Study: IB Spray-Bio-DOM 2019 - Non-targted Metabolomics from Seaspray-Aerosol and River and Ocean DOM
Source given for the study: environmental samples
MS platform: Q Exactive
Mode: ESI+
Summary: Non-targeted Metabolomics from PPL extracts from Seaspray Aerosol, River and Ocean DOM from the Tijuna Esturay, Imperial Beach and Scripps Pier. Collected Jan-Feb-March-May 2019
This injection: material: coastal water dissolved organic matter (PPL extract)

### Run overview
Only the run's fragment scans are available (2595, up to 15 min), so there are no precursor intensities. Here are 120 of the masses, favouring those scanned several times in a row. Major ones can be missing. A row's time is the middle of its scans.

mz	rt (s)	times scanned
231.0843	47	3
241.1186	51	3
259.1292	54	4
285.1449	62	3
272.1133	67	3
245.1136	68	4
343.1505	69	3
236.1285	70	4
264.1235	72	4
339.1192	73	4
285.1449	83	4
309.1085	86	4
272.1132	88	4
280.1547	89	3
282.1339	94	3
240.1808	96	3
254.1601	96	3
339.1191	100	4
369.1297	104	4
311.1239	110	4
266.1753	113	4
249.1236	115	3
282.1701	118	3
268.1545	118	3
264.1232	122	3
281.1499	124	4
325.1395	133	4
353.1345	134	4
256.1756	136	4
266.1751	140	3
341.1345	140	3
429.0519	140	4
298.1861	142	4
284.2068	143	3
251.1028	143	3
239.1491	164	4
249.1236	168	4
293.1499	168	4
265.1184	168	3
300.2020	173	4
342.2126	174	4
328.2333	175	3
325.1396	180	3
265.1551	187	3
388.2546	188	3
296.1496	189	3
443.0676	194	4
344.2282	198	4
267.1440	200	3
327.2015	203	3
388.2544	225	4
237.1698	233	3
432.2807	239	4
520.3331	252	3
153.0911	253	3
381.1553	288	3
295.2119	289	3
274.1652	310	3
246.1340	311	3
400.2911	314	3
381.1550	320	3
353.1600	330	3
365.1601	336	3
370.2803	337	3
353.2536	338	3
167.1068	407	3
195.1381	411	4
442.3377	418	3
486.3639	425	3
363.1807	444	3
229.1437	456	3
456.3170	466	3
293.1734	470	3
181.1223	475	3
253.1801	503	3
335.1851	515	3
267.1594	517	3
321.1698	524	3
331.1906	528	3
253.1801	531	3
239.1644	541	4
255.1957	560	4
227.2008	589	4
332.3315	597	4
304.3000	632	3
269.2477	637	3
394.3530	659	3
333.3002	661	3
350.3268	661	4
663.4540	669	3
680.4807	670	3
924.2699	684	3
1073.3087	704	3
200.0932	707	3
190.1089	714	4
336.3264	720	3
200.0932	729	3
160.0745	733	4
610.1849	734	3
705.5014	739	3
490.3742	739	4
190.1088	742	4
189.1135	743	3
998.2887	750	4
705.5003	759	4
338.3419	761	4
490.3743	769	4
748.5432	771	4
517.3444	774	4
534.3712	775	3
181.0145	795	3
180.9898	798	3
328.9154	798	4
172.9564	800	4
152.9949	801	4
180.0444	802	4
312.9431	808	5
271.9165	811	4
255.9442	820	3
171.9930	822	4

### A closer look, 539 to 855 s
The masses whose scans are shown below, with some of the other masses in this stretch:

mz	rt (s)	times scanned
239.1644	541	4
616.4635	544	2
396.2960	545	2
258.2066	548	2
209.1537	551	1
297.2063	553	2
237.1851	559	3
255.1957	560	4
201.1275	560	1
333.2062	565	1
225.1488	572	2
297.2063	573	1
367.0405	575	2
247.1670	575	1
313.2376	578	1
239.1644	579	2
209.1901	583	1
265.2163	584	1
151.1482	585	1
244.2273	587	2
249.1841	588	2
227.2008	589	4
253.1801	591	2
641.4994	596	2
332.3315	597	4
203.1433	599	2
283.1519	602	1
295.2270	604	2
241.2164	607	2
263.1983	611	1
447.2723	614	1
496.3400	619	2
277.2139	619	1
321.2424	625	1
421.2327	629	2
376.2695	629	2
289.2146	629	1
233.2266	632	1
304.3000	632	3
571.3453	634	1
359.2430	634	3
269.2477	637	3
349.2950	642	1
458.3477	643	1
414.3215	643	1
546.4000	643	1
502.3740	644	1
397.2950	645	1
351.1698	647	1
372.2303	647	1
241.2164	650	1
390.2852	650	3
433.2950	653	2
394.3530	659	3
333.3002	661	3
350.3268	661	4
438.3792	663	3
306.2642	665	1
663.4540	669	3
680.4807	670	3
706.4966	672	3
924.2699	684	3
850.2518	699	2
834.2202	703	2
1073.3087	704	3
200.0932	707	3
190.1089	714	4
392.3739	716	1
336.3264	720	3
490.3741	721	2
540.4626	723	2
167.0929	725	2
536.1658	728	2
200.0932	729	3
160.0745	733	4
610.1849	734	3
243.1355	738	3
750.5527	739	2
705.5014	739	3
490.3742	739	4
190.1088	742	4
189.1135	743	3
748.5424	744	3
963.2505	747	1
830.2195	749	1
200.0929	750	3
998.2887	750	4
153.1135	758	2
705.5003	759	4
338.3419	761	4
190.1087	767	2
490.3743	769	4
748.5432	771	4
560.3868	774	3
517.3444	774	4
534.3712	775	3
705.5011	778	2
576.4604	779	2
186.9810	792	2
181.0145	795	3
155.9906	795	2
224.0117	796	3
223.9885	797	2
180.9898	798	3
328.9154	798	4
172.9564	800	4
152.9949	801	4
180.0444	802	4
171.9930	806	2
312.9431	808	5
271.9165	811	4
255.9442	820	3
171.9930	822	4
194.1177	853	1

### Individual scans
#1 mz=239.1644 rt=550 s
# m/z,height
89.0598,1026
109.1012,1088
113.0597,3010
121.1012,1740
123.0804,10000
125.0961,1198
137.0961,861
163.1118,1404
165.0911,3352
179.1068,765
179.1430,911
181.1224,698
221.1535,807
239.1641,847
Ion formula C14H23O3+; adduct and structure open. (p = 1.00).
Peak assignments: 109.1012 = C8H13+ | 113.0597 = C6H9O2+ | 121.1012 = C9H13+ | 123.0804 = C8H11O+ | 125.0961 = C8H13O+ | 137.0961 = C9H13O+ | 163.1118 = C11H15O+ | 165.0911 = C10H13O2+ | 179.1068 = C11H15O2+ | 179.1430 = C12H19O+ | 181.1224 = C11H17O2+ | 221.1535 = C14H21O2+ | 239.1641 = C14H23O3+ precursor

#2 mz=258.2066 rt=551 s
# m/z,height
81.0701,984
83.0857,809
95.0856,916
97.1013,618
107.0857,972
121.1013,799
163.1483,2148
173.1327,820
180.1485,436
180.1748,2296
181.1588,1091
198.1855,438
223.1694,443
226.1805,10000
Ion formula C14H28NO3+; adduct and structure open. (p = 1.00).
Peak assignments: 81.0701 = C6H9+ | 83.0857 = C6H11+ | 95.0856 = C7H11+ | 97.1013 = C7H13+ | 107.0857 = C8H11+ | 121.1013 = C9H13+ | 163.1483 = C12H19+ | 173.1327 = C13H17+ | 180.1748 = C12H22N+ | 181.1588 = C12H21O+ | 198.1855 = C12H24NO+ | 223.1694 = C14H23O2+ | 226.1805 = C13H24NO2+

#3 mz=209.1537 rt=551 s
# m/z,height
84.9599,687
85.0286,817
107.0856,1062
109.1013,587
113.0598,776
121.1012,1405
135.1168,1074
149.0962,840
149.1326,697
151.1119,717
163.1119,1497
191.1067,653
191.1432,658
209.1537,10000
Likely formula C13H20O2 ([M+H]+, ion C13H21O2+). (p = 0.72).
Peak assignments: 85.0286 = C4H5O2+ | 107.0856 = C8H11+ | 109.1013 = C8H13+ | 113.0598 = C6H9O2+ | 121.1012 = C9H13+ | 135.1168 = C10H15+ | 149.0962 = C10H13O+ | 149.1326 = C11H17+ | 151.1119 = C10H15O+ | 163.1119 = C11H15O+ | 191.1432 = C13H19O+ | 209.1537 = C13H21O2+ precursor

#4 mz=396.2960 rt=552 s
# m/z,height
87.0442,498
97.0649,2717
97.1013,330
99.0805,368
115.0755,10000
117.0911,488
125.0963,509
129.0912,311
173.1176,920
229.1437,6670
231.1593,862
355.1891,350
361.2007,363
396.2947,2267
Best ion formula, uncertain: C19H42NO7+. This ion alone may not settle the call. (p = 0.68).
Peak assignments: 87.0442 = C4H7O2+ | 97.0649 = C6H9O+ | 115.0755 = C6H11O2+ | 117.0911 = C6H13O2+ | 125.0963 = C8H13O+ | 173.1176 = C9H17O3+ | 396.2947 = C19H42NO7+ precursor

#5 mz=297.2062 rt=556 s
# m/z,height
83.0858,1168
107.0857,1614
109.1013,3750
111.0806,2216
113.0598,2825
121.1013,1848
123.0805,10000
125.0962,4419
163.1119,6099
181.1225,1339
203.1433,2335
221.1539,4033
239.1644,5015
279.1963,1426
Best ion formula, uncertain: C17H29O4+. (p = 0.79).
Peak assignments: 83.0858 = C6H11+ | 107.0857 = C8H11+ | 109.1013 = C8H13+ | 111.0806 = C7H11O+ | 113.0598 = C6H9O2+ | 121.1013 = C9H13+ | 123.0805 = C8H11O+ | 125.0962 = C8H13O+ | 163.1119 = C11H15O+ | 181.1225 = C11H17O2+ | 203.1433 = C14H19O+ | 221.1539 = C14H21O2+ | 239.1644 = C14H23O3+ | 279.1963 = C17H27O3+

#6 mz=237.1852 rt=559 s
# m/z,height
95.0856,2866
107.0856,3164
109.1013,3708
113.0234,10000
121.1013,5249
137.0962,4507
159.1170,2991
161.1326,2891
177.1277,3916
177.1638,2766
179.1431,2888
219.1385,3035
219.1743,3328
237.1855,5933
Ion formula C15H25O2+; adduct and structure open. (p = 1.00).
Peak assignments: 95.0856 = C7H11+ | 107.0856 = C8H11+ | 109.1013 = C8H13+ | 121.1013 = C9H13+ | 137.0962 = C9H13O+ | 159.1170 = C12H15+ | 161.1326 = C12H17+ | 177.1277 = C12H17O+ | 177.1638 = C13H21+ | 179.1431 = C12H19O+ | 219.1743 = C15H23O+ | 237.1855 = C15H25O2+ precursor

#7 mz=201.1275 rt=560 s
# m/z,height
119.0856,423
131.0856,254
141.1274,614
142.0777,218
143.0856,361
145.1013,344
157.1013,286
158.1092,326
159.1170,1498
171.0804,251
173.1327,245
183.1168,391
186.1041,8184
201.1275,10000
Ion formula C14H17O+; adduct and structure open. (p = 0.97).
Peak assignments: 119.0856 = C9H11+ | 143.0856 = C11H11+ | 145.1013 = C11H13+ | 159.1170 = C12H15+ | 183.1168 = C14H15+ | 186.1041 = C13H14O+• | 201.1275 = C14H17O+ precursor

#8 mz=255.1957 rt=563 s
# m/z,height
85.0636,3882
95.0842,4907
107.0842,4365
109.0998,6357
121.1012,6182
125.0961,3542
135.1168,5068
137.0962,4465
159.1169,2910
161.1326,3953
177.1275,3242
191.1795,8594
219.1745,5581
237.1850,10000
Likely formula C15H26O3 ([M+H]+, ion C15H27O3+). (p = 0.85).
Peak assignments: 121.1012 = C9H13+ | 125.0961 = C8H13O+ | 135.1168 = C10H15+ | 137.0962 = C9H13O+ | 159.1169 = C12H15+ | 161.1326 = C12H17+ | 177.1275 = C12H17O+ | 191.1795 = C14H23+ | 219.1745 = C15H23O+ | 237.1850 = C15H25O2+

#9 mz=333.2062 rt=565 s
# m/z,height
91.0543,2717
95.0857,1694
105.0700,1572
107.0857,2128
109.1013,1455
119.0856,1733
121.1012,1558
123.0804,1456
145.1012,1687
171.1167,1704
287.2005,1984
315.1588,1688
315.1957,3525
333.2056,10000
Level 3: related to the [M+H-H2O]+ ion of 12,15-dihydroxy-7-methyl-8-oxabicyclo[11.3.0]hexadeca-2,10-dien-9-one, CC1CCCC=CC2CC(O)CC2C(O)C=CC(=O)O1, with +C4H6O (+70.0419 Da). That gives C20H29O4+. The link is tentative.
Peak assignments: 91.0543 = C7H7+ | 95.0857 = C7H11+ | 105.0700 = C8H9+ | 107.0857 = C8H11+ | 109.1013 = C8H13+ | 119.0856 = C9H11+ | 121.1012 = C9H13+ | 145.1012 = C11H13+ | 171.1167 = C13H15+ | 287.2005 = C19H27O2+ | 315.1957 = C20H27O3+ | 333.2056 = C20H29O4+ precursor

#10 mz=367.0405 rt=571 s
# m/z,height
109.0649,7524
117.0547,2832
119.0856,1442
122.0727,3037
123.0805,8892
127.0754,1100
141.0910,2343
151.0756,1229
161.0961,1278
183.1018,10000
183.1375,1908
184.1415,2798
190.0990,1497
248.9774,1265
Low-mass fragments fit 151.0756 C9H11O2+, 141.0910 C8H13O2+, 127.0754 C7H11O2+, 123.0805 C8H11O+, 119.0856 C9H11+, 117.0547 C5H9O3+, 109.0649 C7H9O+. Formula candidates: C14H16BrN4O3+ 0.16; C17H16ClO5S+ 0.08.

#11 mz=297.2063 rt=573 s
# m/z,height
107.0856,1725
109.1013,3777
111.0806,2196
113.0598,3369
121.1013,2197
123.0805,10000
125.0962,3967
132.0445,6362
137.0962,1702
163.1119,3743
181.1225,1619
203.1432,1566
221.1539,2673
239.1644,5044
Best ion formula, uncertain: C17H29O4+. (p = 0.79).
Peak assignments: 107.0856 = C8H11+ | 109.1013 = C8H13+ | 111.0806 = C7H11O+ | 113.0598 = C6H9O2+ | 121.1013 = C9H13+ | 123.0805 = C8H11O+ | 125.0962 = C8H13O+ | 137.0962 = C9H13O+ | 163.1119 = C11H15O+ | 181.1225 = C11H17O2+ | 203.1432 = C14H19O+ | 221.1539 = C14H21O2+ | 239.1644 = C14H23O3+

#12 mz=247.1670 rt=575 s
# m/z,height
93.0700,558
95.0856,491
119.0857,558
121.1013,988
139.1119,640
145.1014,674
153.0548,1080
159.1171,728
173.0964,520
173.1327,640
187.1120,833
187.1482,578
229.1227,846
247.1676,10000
Ion formula C14H24NaO2+; adduct and structure open. This ion alone may not settle the call. (p = 0.97).
Peak assignments: 93.0700 = C7H9+ | 95.0856 = C7H11+ | 119.0857 = C9H11+ | 121.1013 = C9H13+ | 139.1119 = C9H15O+ | 145.1014 = C11H13+ | 159.1171 = C12H15+ | 173.1327 = C13H17+ | 187.1482 = C14H19+ | 247.1676 = C14H24NaO2+ precursor

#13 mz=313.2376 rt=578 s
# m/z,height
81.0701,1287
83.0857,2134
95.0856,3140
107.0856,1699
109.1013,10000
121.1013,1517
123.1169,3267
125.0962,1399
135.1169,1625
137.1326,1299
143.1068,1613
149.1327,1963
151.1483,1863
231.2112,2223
Level 3: related to the [M+H]+ ion of Nephrosteranic acid, CCCCCCCCCCCC1OC(=O)C(C)C1C(=O)O, with +CH2 (+14.0157 Da). Formula C18H32O4, [M+H]+. The formula is firmer than the structure.
Peak assignments: 81.0701 = C6H9+ | 83.0857 = C6H11+ | 95.0856 = C7H11+ | 107.0856 = C8H11+ | 109.1013 = C8H13+ | 121.1013 = C9H13+ | 123.1169 = C9H15+ | 125.0962 = C8H13O+ | 135.1169 = C10H15+ | 137.1326 = C10H17+ | 149.1327 = C11H17+ | 151.1483 = C11H19+ | 231.2112 = C17H27+

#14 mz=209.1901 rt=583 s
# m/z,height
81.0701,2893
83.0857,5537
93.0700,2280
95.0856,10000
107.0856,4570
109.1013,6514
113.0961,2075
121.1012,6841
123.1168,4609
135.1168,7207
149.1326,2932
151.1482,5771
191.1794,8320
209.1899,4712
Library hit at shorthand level: FA 14:1 | C14H26O2 | [M+H-H2O]+. Class: fatty acid.
Peak assignments: 81.0701 = C6H9+ | 83.0857 = C6H11+ | 93.0700 = C7H9+ | 95.0856 = C7H11+ | 107.0856 = C8H11+ | 109.1013 = C8H13+ | 113.0961 = C7H13O+ | 121.1012 = C9H13+ | 123.1168 = C9H15+ | 135.1168 = C10H15+ | 149.1326 = C11H17+ | 151.1482 = C11H19+ | 191.1794 = C14H23+ | 209.1899 = C14H25O+ precursor

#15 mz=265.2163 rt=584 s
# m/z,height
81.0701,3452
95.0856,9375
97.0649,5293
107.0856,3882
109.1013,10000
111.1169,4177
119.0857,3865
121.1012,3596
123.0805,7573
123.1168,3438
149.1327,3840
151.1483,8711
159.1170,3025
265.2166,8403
Ion formula C17H29O2+; adduct and structure open. (p = 1.00).
Peak assignments: 81.0701 = C6H9+ | 95.0856 = C7H11+ | 97.0649 = C6H9O+ | 107.0856 = C8H11+ | 109.1013 = C8H13+ | 111.1169 = C8H15+ | 119.0857 = C9H11+ | 121.1012 = C9H13+ | 123.0805 = C8H11O+ | 123.1168 = C9H15+ | 149.1327 = C11H17+ | 151.1483 = C11H19+ | 265.2166 = C17H29O2+ precursor

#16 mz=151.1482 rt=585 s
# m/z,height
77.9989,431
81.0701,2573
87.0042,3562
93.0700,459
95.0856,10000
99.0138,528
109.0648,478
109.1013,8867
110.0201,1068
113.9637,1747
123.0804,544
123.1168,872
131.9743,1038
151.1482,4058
Ion formula C11H19+; adduct and structure open. (p = 1.00).
Peak assignments: 81.0701 = C6H9+ | 93.0700 = C7H9+ | 95.0856 = C7H11+ | 109.1013 = C8H13+ | 123.1168 = C9H15+ | 151.1482 = C11H19+ precursor

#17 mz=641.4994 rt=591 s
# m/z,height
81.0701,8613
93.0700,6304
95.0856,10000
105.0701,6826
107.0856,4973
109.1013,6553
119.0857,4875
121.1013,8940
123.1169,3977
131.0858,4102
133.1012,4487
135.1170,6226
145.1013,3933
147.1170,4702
Likely formula C37H68O8 ([M+H]+, ion C37H69O8+). (p = 0.89).
Peak assignments: 81.0701 = C6H9+ | 93.0700 = C7H9+ | 95.0856 = C7H11+ | 105.0701 = C8H9+ | 107.0856 = C8H11+ | 109.1013 = C8H13+ | 119.0857 = C9H11+ | 121.1013 = C9H13+ | 123.1169 = C9H15+ | 131.0858 = C10H11+ | 133.1012 = C10H13+ | 135.1170 = C10H15+ | 145.1013 = C11H13+ | 147.1170 = C11H15+

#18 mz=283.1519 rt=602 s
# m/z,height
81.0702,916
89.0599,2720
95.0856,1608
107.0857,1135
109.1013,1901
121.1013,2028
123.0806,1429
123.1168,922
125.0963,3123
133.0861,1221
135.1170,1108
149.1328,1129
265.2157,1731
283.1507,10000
Ion formula C13H24NaO5+; adduct and structure open. This ion alone may not settle the call. (p = 0.94).
Peak assignments: 81.0702 = C6H9+ | 89.0599 = C4H9O2+ | 95.0856 = C7H11+ | 107.0857 = C8H11+ | 109.1013 = C8H13+ | 121.1013 = C9H13+ | 123.0806 = C8H11O+ | 123.1168 = C9H15+ | 125.0963 = C8H13O+ | 133.0861 = C6H13O3+ | 135.1170 = C10H15+ | 149.1328 = C11H17+ | 283.1507 = C13H24NaO5+ precursor

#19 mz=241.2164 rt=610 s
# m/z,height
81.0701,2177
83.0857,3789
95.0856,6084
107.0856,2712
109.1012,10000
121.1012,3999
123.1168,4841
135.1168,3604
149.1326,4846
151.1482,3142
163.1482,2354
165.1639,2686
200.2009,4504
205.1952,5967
Likely formula C15H28O2 ([M+H]+, ion C15H29O2+). (p = 0.87).
Peak assignments: 81.0701 = C6H9+ | 83.0857 = C6H11+ | 95.0856 = C7H11+ | 107.0856 = C8H11+ | 109.1012 = C8H13+ | 121.1012 = C9H13+ | 123.1168 = C9H15+ | 151.1482 = C11H19+ | 163.1482 = C12H19+ | 165.1639 = C12H21+ | 205.1952 = C15H25+

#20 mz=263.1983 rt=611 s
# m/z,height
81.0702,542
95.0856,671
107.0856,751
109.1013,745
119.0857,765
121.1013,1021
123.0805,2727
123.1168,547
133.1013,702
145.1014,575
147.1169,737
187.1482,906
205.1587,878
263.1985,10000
Elutes with scan 19, and together they fit one molecule, C15H28O2, as [M+H]+ there and [M+Na]+ here. So this ion is probably C15H28NaO2+.
Peak assignments: 81.0702 = C6H9+ | 95.0856 = C7H11+ | 107.0856 = C8H11+ | 109.1013 = C8H13+ | 119.0857 = C9H11+ | 121.1013 = C9H13+ | 123.0805 = C8H11O+ | 123.1168 = C9H15+ | 133.1013 = C10H13+ | 263.1985 = C15H28NaO2+ precursor

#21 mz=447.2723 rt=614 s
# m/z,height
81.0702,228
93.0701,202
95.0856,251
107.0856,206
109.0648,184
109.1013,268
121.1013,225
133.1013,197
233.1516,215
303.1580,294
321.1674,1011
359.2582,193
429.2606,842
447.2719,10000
Likely formula C24H40O6 ([M+Na]+, ion C24H40NaO6+). (p = 0.98).
Peak assignments: 81.0702 = C6H9+ | 93.0701 = C7H9+ | 95.0856 = C7H11+ | 107.0856 = C8H11+ | 109.0648 = C7H9O+ | 109.1013 = C8H13+ | 121.1013 = C9H13+ | 133.1013 = C10H13+ | 233.1516 = C13H22NaO2+ | 321.1674 = C16H26NaO5+ | 359.2582 = C23H35O3+ | 429.2606 = C24H38NaO5+ | 447.2719 = C24H40NaO6+ precursor

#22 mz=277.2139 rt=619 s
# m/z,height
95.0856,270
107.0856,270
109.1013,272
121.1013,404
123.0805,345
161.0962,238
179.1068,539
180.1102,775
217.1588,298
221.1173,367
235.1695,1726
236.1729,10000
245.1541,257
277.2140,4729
Ion formula C16H30NaO2+; adduct and structure open. This ion alone may not settle the call.

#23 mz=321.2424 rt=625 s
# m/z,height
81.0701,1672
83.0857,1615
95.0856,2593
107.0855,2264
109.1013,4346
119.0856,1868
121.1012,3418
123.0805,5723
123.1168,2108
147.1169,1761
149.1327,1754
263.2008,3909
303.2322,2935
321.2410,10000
Ion formula C20H33O3+; adduct and structure open. (p = 1.00).
Peak assignments: 81.0701 = C6H9+ | 83.0857 = C6H11+ | 95.0856 = C7H11+ | 107.0855 = C8H11+ | 109.1013 = C8H13+ | 119.0856 = C9H11+ | 121.1012 = C9H13+ | 123.0805 = C8H11O+ | 123.1168 = C9H15+ | 147.1169 = C11H15+ | 149.1327 = C11H17+ | 263.2008 = C17H27O2+ | 303.2322 = C20H31O2+ | 321.2410 = C20H33O3+ precursor

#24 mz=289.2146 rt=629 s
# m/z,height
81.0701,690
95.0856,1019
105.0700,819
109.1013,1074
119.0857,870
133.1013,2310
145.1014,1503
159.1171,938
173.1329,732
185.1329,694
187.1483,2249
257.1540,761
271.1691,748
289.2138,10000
Best ion formula, uncertain: C17H30NaO2+. This ion alone may not settle the call. (p = 0.87).
Peak assignments: 81.0701 = C6H9+ | 95.0856 = C7H11+ | 105.0700 = C8H9+ | 109.1013 = C8H13+ | 119.0857 = C9H11+ | 133.1013 = C10H13+ | 145.1014 = C11H13+ | 187.1483 = C14H19+ | 289.2138 = C17H30NaO2+ precursor

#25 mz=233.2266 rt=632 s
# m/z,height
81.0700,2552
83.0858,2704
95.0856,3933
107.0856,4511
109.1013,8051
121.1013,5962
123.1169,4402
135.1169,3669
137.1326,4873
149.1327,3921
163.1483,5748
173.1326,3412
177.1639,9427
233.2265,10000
Ion formula C17H29+; adduct and structure open. (p = 1.00).
Peak assignments: 81.0700 = C6H9+ | 83.0858 = C6H11+ | 95.0856 = C7H11+ | 107.0856 = C8H11+ | 109.1013 = C8H13+ | 121.1013 = C9H13+ | 123.1169 = C9H15+ | 135.1169 = C10H15+ | 137.1326 = C10H17+ | 149.1327 = C11H17+ | 163.1483 = C12H19+ | 177.1639 = C13H21+ | 233.2265 = C17H29+ precursor

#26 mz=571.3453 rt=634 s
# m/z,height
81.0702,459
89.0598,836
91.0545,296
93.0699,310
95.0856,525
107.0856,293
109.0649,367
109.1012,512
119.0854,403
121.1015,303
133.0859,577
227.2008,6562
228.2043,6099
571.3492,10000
Likely formula C28H52O10 ([M+Na]+, ion C28H52NaO10+). This ion alone may not settle the call. (p = 0.90).
Peak assignments: 81.0702 = C6H9+ | 89.0598 = C4H9O2+ | 91.0545 = C7H7+ | 93.0699 = C7H9+ | 95.0856 = C7H11+ | 107.0856 = C8H11+ | 109.0649 = C7H9O+ | 109.1012 = C8H13+ | 119.0854 = C9H11+ | 121.1015 = C9H13+ | 133.0859 = C6H13O3+ | 227.2008 = C14H27O2+ | 571.3492 = C28H52NaO10+ precursor

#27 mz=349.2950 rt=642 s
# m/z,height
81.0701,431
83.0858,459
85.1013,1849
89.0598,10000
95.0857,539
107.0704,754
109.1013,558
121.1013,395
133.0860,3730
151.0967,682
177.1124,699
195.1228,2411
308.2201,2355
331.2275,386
[M+H]+ of C19H40O5; a weak lead is 2-[2-[2-(2-undecoxyethoxy)ethoxy]ethoxy]ethanol, CCCCCCCCCCCOCCOCCOCCOCCO or something close to it. (p = 0.53). Class: Organooxygen compounds.
Peak assignments: 81.0701 = C6H9+ | 83.0858 = C6H11+ | 85.1013 = C6H13+ | 95.0857 = C7H11+ | 107.0704 = C4H11O3+ | 109.1013 = C8H13+ | 151.0967 = C6H15O4+ | 195.1228 = C8H19O5+

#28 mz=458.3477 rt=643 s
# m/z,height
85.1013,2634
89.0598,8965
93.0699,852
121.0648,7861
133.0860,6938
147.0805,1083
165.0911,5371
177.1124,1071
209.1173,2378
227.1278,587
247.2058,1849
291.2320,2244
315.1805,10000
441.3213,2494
Likely formula C25H44O6 ([M+NH4]+, ion C25H48NO6+). (p = 1.00). Class: Benzene and substituted derivatives.
Candidates for C25H44O6 [M+NH4]+, with the chance of each: 28% CCCCCCC(C)(C)c1ccc(OCCOCCOCCOCCOCCO)cc1 | 14% CCCCCCCCCc1ccc(OCCOCCOCCOCCOCCO)cc1 | 58% none of these
Peak assignments: 85.1013 = C6H13+ | 93.0699 = C7H9+ | 121.0648 = C8H9O+ | 147.0805 = C10H11O+ | 165.0911 = C10H13O2+ | 209.1173 = C12H17O3+ | 227.1278 = C12H19O4+ | 247.2058 = C17H27O+ | 315.1805 = C16H27O6+ | 441.3213 = C25H45O6+

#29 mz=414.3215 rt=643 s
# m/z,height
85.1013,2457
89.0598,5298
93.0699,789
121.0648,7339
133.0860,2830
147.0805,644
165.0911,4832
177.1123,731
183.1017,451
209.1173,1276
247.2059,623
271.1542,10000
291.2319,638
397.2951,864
Likely formula C23H40O5 ([M+NH4]+, ion C23H44NO5+). (p = 1.00).
Peak assignments: 85.1013 = C6H13+ | 93.0699 = C7H9+ | 121.0648 = C8H9O+ | 147.0805 = C10H11O+ | 165.0911 = C10H13O2+ | 183.1017 = C10H15O3+ | 209.1173 = C12H17O3+ | 271.1542 = C14H23O5+ | 397.2951 = C23H41O5+

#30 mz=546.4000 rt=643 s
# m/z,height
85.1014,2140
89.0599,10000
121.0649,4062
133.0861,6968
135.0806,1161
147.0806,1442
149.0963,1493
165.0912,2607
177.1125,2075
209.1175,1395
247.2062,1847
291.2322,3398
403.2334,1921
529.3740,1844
[M+NH4]+ of C29H52O8; a weak lead is CCCCCCCCCc1ccc(OCCOCCOCCOCCOCCOCCOCCO)cc1 or something close to it. (p = 0.52).
Candidates for C29H52O8 [M+NH4]+, with the chance of each: 22% CCCCCCCCCc1ccc(OCCOCCOCCOCCOCCOCCOCCO)cc1 | 18% CCCCCCC(C)(C)c1ccc(OCCOCCOCCOCCOCCOCCOCCO)cc1 | 60% none of these
Peak assignments: 85.1014 = C6H13+ | 121.0649 = C8H9O+ | 135.0806 = C9H11O+ | 147.0806 = C10H11O+ | 149.0963 = C10H13O+ | 165.0912 = C10H13O2+ | 209.1175 = C12H17O3+ | 247.2062 = C17H27O+ | 291.2322 = C19H31O2+ | 403.2334 = C20H35O8+ | 529.3740 = C29H53O8+

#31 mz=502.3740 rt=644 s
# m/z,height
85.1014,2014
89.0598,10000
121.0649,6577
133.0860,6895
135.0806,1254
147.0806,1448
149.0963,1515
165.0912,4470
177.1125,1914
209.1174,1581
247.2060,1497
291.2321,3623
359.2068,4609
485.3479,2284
Likely formula C27H48O7 ([M+NH4]+, ion C27H52NO7+). (p = 1.00). Class: Benzene and substituted derivatives.
Candidates for C27H48O7 [M+NH4]+, with the chance of each: 21% CCCCCCC(C)(C)c1ccc(OCCOCCOCCOCCOCCOCCO)cc1 | 14% CCCCCCCCCc1ccc(OCCOCCOCCOCCOCCOCCO)cc1 | 65% none of these
Peak assignments: 85.1014 = C6H13+ | 121.0649 = C8H9O+ | 135.0806 = C9H11O+ | 147.0806 = C10H11O+ | 149.0963 = C10H13O+ | 165.0912 = C10H13O2+ | 209.1174 = C12H17O3+ | 247.2060 = C17H27O+ | 359.2068 = C18H31O7+ | 485.3479 = C27H49O7+

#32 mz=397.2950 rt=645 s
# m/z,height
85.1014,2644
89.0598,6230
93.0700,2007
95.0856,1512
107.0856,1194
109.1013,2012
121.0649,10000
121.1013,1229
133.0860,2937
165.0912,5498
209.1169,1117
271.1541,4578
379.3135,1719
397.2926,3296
Elutes with scan 29, and together they fit one molecule, C23H40O5, as [M+NH4]+ there and [M+H]+ here. That would make the ion C23H41O5+.
Candidates for C23H40O5 [M+H]+, with the chance of each: 25% CCCCCCC(C)(C)c1ccc(OCCOCCOCCOCCO)cc1 | 19% nonoxynol 4, CCCCCCCCCc1ccc(OCCOCCOCCOCCO)cc1 | 56% none of these
Peak assignments: 85.1014 = C6H13+ | 93.0700 = C7H9+ | 95.0856 = C7H11+ | 107.0856 = C8H11+ | 109.1013 = C8H13+ | 121.0649 = C8H9O+ | 121.1013 = C9H13+ | 165.0912 = C10H13O2+ | 209.1169 = C12H17O3+ | 271.1541 = C14H23O5+ | 397.2926 = C23H41O5+ precursor

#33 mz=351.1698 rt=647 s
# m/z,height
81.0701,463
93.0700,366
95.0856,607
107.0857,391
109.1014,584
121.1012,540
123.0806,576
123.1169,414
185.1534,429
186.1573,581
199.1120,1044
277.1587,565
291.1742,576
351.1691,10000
Likely formula C17H29O4P ([M+Na]+, ion C17H29NaO4P+). This ion alone may not settle the call. (p = 0.83).
Peak assignments: 81.0701 = C6H9+ | 93.0700 = C7H9+ | 95.0856 = C7H11+ | 107.0857 = C8H11+ | 109.1014 = C8H13+ | 121.1012 = C9H13+ | 123.0806 = C8H11O+ | 123.1169 = C9H15+ | 199.1120 = C14H15O+ | 351.1691 = C17H29NaO4P+ precursor

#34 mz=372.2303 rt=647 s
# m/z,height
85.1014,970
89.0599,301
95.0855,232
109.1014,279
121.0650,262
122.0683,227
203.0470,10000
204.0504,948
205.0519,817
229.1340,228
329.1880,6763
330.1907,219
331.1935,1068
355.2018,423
Best ion formula, uncertain: C19H35NO4P+. This ion alone may not settle the call. (p = 0.89).
Peak assignments: 85.1014 = C6H13+ | 203.0470 = C8H12O4P+ | 329.1880 = C17H30O4P+

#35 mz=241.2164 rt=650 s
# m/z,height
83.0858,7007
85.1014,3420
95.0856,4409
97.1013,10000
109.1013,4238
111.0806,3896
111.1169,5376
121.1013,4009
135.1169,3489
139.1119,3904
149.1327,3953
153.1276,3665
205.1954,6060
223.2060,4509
Level 3: related to the [M+H]+ ion of Lactobacillic acid, CCCCCCC1CC1CCCCCCCCCC(=O)O, with -C4H8 (-56.0626 Da). So [M+H]+ of C15H28O2. Treat the relationship as a lead only.
Peak assignments: 83.0858 = C6H11+ | 85.1014 = C6H13+ | 95.0856 = C7H11+ | 97.1013 = C7H13+ | 109.1013 = C8H13+ | 111.0806 = C7H11O+ | 111.1169 = C8H15+ | 121.1013 = C9H13+ | 139.1119 = C9H15O+ | 153.1276 = C10H17O+ | 205.1954 = C15H25+ | 223.2060 = C15H27O+

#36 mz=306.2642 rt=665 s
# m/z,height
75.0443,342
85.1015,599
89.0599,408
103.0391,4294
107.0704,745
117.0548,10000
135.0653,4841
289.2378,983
Likely formula C16H32O4 ([M+NH4]+, ion C16H36NO4+). (p = 0.95).
Peak assignments: 85.1015 = C6H13+ | 103.0391 = C4H7O3+ | 107.0704 = C4H11O3+ | 117.0548 = C5H9O3+ | 135.0653 = C5H11O4+ | 289.2378 = C16H33O4+

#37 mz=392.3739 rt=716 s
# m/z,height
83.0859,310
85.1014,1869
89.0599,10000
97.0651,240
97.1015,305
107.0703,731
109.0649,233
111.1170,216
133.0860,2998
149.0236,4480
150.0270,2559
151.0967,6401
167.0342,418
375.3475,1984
Likely formula C22H46O4 ([M+NH4]+, ion C22H50NO4+). (p = 0.92).
Candidates for C22H46O4 [M+NH4]+, with the chance of each: 52% 2-[2-(2-hexadecoxyethoxy)ethoxy]ethanol, CCCCCCCCCCCCCCCCOCCOCCOCCO | 4% 2-[2-[2-(2-hexyldecoxy)ethoxy]ethoxy]ethanol, CCCCCCCCC(CCCCCC)COCCOCCOCCO | 3% CC(C)CCCCCCCCCCCCCOCCOCCOCCO (in silico) | 41% none of these
Peak assignments: 85.1014 = C6H13+ | 107.0703 = C4H11O3+ | 151.0967 = C6H15O4+ | 375.3475 = C22H47O4+

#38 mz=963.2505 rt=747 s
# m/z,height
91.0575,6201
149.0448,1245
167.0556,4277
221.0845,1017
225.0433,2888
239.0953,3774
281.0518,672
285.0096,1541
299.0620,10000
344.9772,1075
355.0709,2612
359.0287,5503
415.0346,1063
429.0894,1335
Reads as siloxane background ion. (p = 0.95)

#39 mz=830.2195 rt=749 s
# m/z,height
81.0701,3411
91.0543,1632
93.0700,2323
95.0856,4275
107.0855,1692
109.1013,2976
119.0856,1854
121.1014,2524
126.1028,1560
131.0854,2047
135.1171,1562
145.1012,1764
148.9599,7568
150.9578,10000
Low-mass fragments fit 145.1012 C11H13+, 135.1171 C10H15+, 131.0854 C10H11+, 126.1028 C6H12N3+, 121.1014 C9H13+, 119.0856 C9H11+, 109.1013 C8H13+, 107.0855 C8H11+, 95.0856 C7H11+, 93.0700 C7H9+, 91.0543 C7H7+, 81.0701 C6H9+. Commonly read as 91.0543 (benzyl or tropylium), though other structures fit.

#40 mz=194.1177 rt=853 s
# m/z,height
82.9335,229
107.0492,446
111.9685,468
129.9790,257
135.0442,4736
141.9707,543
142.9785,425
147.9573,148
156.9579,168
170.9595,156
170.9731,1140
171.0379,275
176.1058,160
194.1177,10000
Ion formula C11H16NO2+; adduct and structure open. (p = 0.96).
Candidates for C11H16NO2 [M]+, with the chance of each: 44% (4-carboxyphenyl)methyl-trimethylazanium, C[N+](C)(C)Cc1ccc(C(=O)O)cc1 | 56% none of these
Peak assignments: 107.0492 = C7H7O+ | 135.0442 = C8H7O2+ | 194.1177 = C11H16NO2+ precursor

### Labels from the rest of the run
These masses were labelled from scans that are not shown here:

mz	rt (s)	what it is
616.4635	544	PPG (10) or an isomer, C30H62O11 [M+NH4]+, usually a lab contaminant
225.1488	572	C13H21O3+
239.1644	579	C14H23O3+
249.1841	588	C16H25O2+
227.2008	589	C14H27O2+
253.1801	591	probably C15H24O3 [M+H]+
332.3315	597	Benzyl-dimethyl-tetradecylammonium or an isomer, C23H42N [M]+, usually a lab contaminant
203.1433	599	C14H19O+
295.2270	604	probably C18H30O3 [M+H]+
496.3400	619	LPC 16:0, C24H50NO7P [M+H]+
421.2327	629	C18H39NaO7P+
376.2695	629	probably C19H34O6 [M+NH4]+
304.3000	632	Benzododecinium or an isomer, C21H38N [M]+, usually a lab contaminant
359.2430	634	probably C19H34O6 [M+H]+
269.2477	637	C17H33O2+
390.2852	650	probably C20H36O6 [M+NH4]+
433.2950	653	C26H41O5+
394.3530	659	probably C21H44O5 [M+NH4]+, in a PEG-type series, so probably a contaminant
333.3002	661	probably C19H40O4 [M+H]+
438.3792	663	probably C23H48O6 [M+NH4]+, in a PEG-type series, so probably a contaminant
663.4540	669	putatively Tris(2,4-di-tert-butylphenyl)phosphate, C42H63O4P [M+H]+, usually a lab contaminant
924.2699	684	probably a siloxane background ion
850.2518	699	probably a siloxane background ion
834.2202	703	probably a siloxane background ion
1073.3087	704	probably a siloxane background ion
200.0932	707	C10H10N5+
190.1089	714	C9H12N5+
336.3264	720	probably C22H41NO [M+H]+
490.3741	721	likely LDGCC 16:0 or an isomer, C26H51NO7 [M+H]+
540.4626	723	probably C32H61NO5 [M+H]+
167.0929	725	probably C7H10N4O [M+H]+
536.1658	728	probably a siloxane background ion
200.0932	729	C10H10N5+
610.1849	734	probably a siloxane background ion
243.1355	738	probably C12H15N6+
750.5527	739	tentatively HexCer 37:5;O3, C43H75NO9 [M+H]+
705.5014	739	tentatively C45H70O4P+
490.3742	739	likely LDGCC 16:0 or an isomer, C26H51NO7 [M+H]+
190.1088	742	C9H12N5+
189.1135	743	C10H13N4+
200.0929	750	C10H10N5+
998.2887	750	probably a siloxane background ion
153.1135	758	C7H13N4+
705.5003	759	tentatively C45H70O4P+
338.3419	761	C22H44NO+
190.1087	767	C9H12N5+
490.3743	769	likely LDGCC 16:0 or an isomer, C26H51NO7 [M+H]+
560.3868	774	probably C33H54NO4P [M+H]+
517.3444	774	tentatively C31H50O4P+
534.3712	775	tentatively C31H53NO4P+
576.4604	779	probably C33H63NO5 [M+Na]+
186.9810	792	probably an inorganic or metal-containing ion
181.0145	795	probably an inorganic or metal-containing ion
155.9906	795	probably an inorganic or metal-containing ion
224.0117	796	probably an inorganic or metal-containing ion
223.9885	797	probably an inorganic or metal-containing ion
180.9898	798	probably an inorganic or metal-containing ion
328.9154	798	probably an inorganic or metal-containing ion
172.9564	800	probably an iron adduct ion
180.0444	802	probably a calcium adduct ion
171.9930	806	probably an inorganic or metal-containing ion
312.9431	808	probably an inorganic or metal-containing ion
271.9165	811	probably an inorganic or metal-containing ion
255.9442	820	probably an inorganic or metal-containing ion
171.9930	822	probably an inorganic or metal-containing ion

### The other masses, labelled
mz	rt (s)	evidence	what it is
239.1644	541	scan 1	C14H23O3+
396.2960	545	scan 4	tentatively C19H42NO7+
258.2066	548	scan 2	C14H28NO3+
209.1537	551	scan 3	probably C13H20O2 [M+H]+
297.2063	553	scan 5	tentatively C17H29O4+
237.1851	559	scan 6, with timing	probably [M+H-H2O]+ of the molecule that gives 255.1957 (C15H26O3)
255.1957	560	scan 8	probably C15H26O3 [M+H]+
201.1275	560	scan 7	C14H17O+
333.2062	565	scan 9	C20H29O4+
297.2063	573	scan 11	tentatively C17H29O4+
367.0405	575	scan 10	unlabelled
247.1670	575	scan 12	probably C14H24NaO2+
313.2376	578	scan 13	probably C18H32O4 [M+H]+
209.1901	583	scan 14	putatively FA 14:1, C14H26O2 [M+H-H2O]+
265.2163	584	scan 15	C17H29O2+
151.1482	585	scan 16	C11H19+
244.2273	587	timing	probably [M+NH4]+ of the molecule that gives 209.1901 (putatively FA 14:1)
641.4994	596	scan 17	probably C37H68O8 [M+H]+
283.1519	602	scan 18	probably C13H24NaO5+
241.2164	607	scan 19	probably C15H28O2 [M+H]+
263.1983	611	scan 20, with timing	probably [M+Na]+ of the molecule that gives 241.2164 (C15H28O2)
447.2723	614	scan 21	probably C24H40O6 [M+Na]+
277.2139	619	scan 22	probably C16H30NaO2+
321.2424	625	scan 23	C20H33O3+
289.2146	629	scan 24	tentatively C17H30NaO2+
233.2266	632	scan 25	C17H29+
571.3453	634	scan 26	probably C28H52O10 [M+Na]+
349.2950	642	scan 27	tentatively 2-[2-[2-(2-undecoxyethoxy)ethoxy]ethoxy]ethanol or an isomer, C19H40O5 [M+H]+, usually a lab contaminant
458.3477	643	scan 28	probably C25H44O6 [M+NH4]+, in a PEG-type series, so probably a contaminant
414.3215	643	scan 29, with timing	probably [M+NH4]+ of the molecule that gives 397.2950 (C23H40O5)
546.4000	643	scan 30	tentatively CCCCCCCCCc1ccc(OCCOCCOCCOCCOCCOCCOCCO)cc1 or an isomer, C29H52O8 [M+NH4]+, usually a lab contaminant
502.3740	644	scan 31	probably C27H48O7 [M+NH4]+, in a PEG-type series, so probably a contaminant
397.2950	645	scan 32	probably C23H40O5 [M+H]+
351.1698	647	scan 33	probably C17H29O4P [M+Na]+
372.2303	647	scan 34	tentatively C19H35NO4P+
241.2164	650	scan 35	probably C15H28O2 [M+H]+
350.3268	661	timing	probably [M+NH4]+ of the molecule that gives 333.3002 (C19H40O4)
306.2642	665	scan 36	probably C16H32O4 [M+NH4]+
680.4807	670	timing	probably [M+NH4]+ of the molecule that gives 663.4540 (putatively Tris(2,4-di-tert-butylphenyl)phosphate), usually a lab contaminant
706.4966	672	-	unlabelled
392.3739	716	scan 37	probably C22H46O4 [M+NH4]+
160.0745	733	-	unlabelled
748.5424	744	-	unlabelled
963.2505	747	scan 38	probably a siloxane background ion
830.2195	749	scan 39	unlabelled
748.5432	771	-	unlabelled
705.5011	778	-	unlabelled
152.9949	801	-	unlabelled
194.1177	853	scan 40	C11H16NO2+

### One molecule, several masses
- At 560 s, 2 masses probably come from one molecule, C15H26O3: 255.1957 [M+H]+ and 237.1851 [M+H-H2O]+.
- At 583 s, 2 masses probably come from one molecule, putatively FA 14:1 (C14H26O2): 209.1901 [M+H-H2O]+ and 244.2273 [M+NH4]+.
- At 607 s, 2 masses probably come from one molecule, C15H28O2: 241.2164 [M+H]+ and 263.1983 [M+Na]+.
- At 645 s, 2 masses probably come from one molecule, C23H40O5: 397.2950 [M+H]+ and 414.3215 [M+NH4]+.
- At 661 s, 2 masses probably come from one molecule, C19H40O4: 333.3002 [M+H]+ and 350.3268 [M+NH4]+.
- At 669 s, 2 masses probably come from one molecule, putatively Tris(2,4-di-tert-butylphenyl)phosphate (C42H63O4P), usually a lab contaminant: 663.4540 [M+H]+ and 680.4807 [M+NH4]+.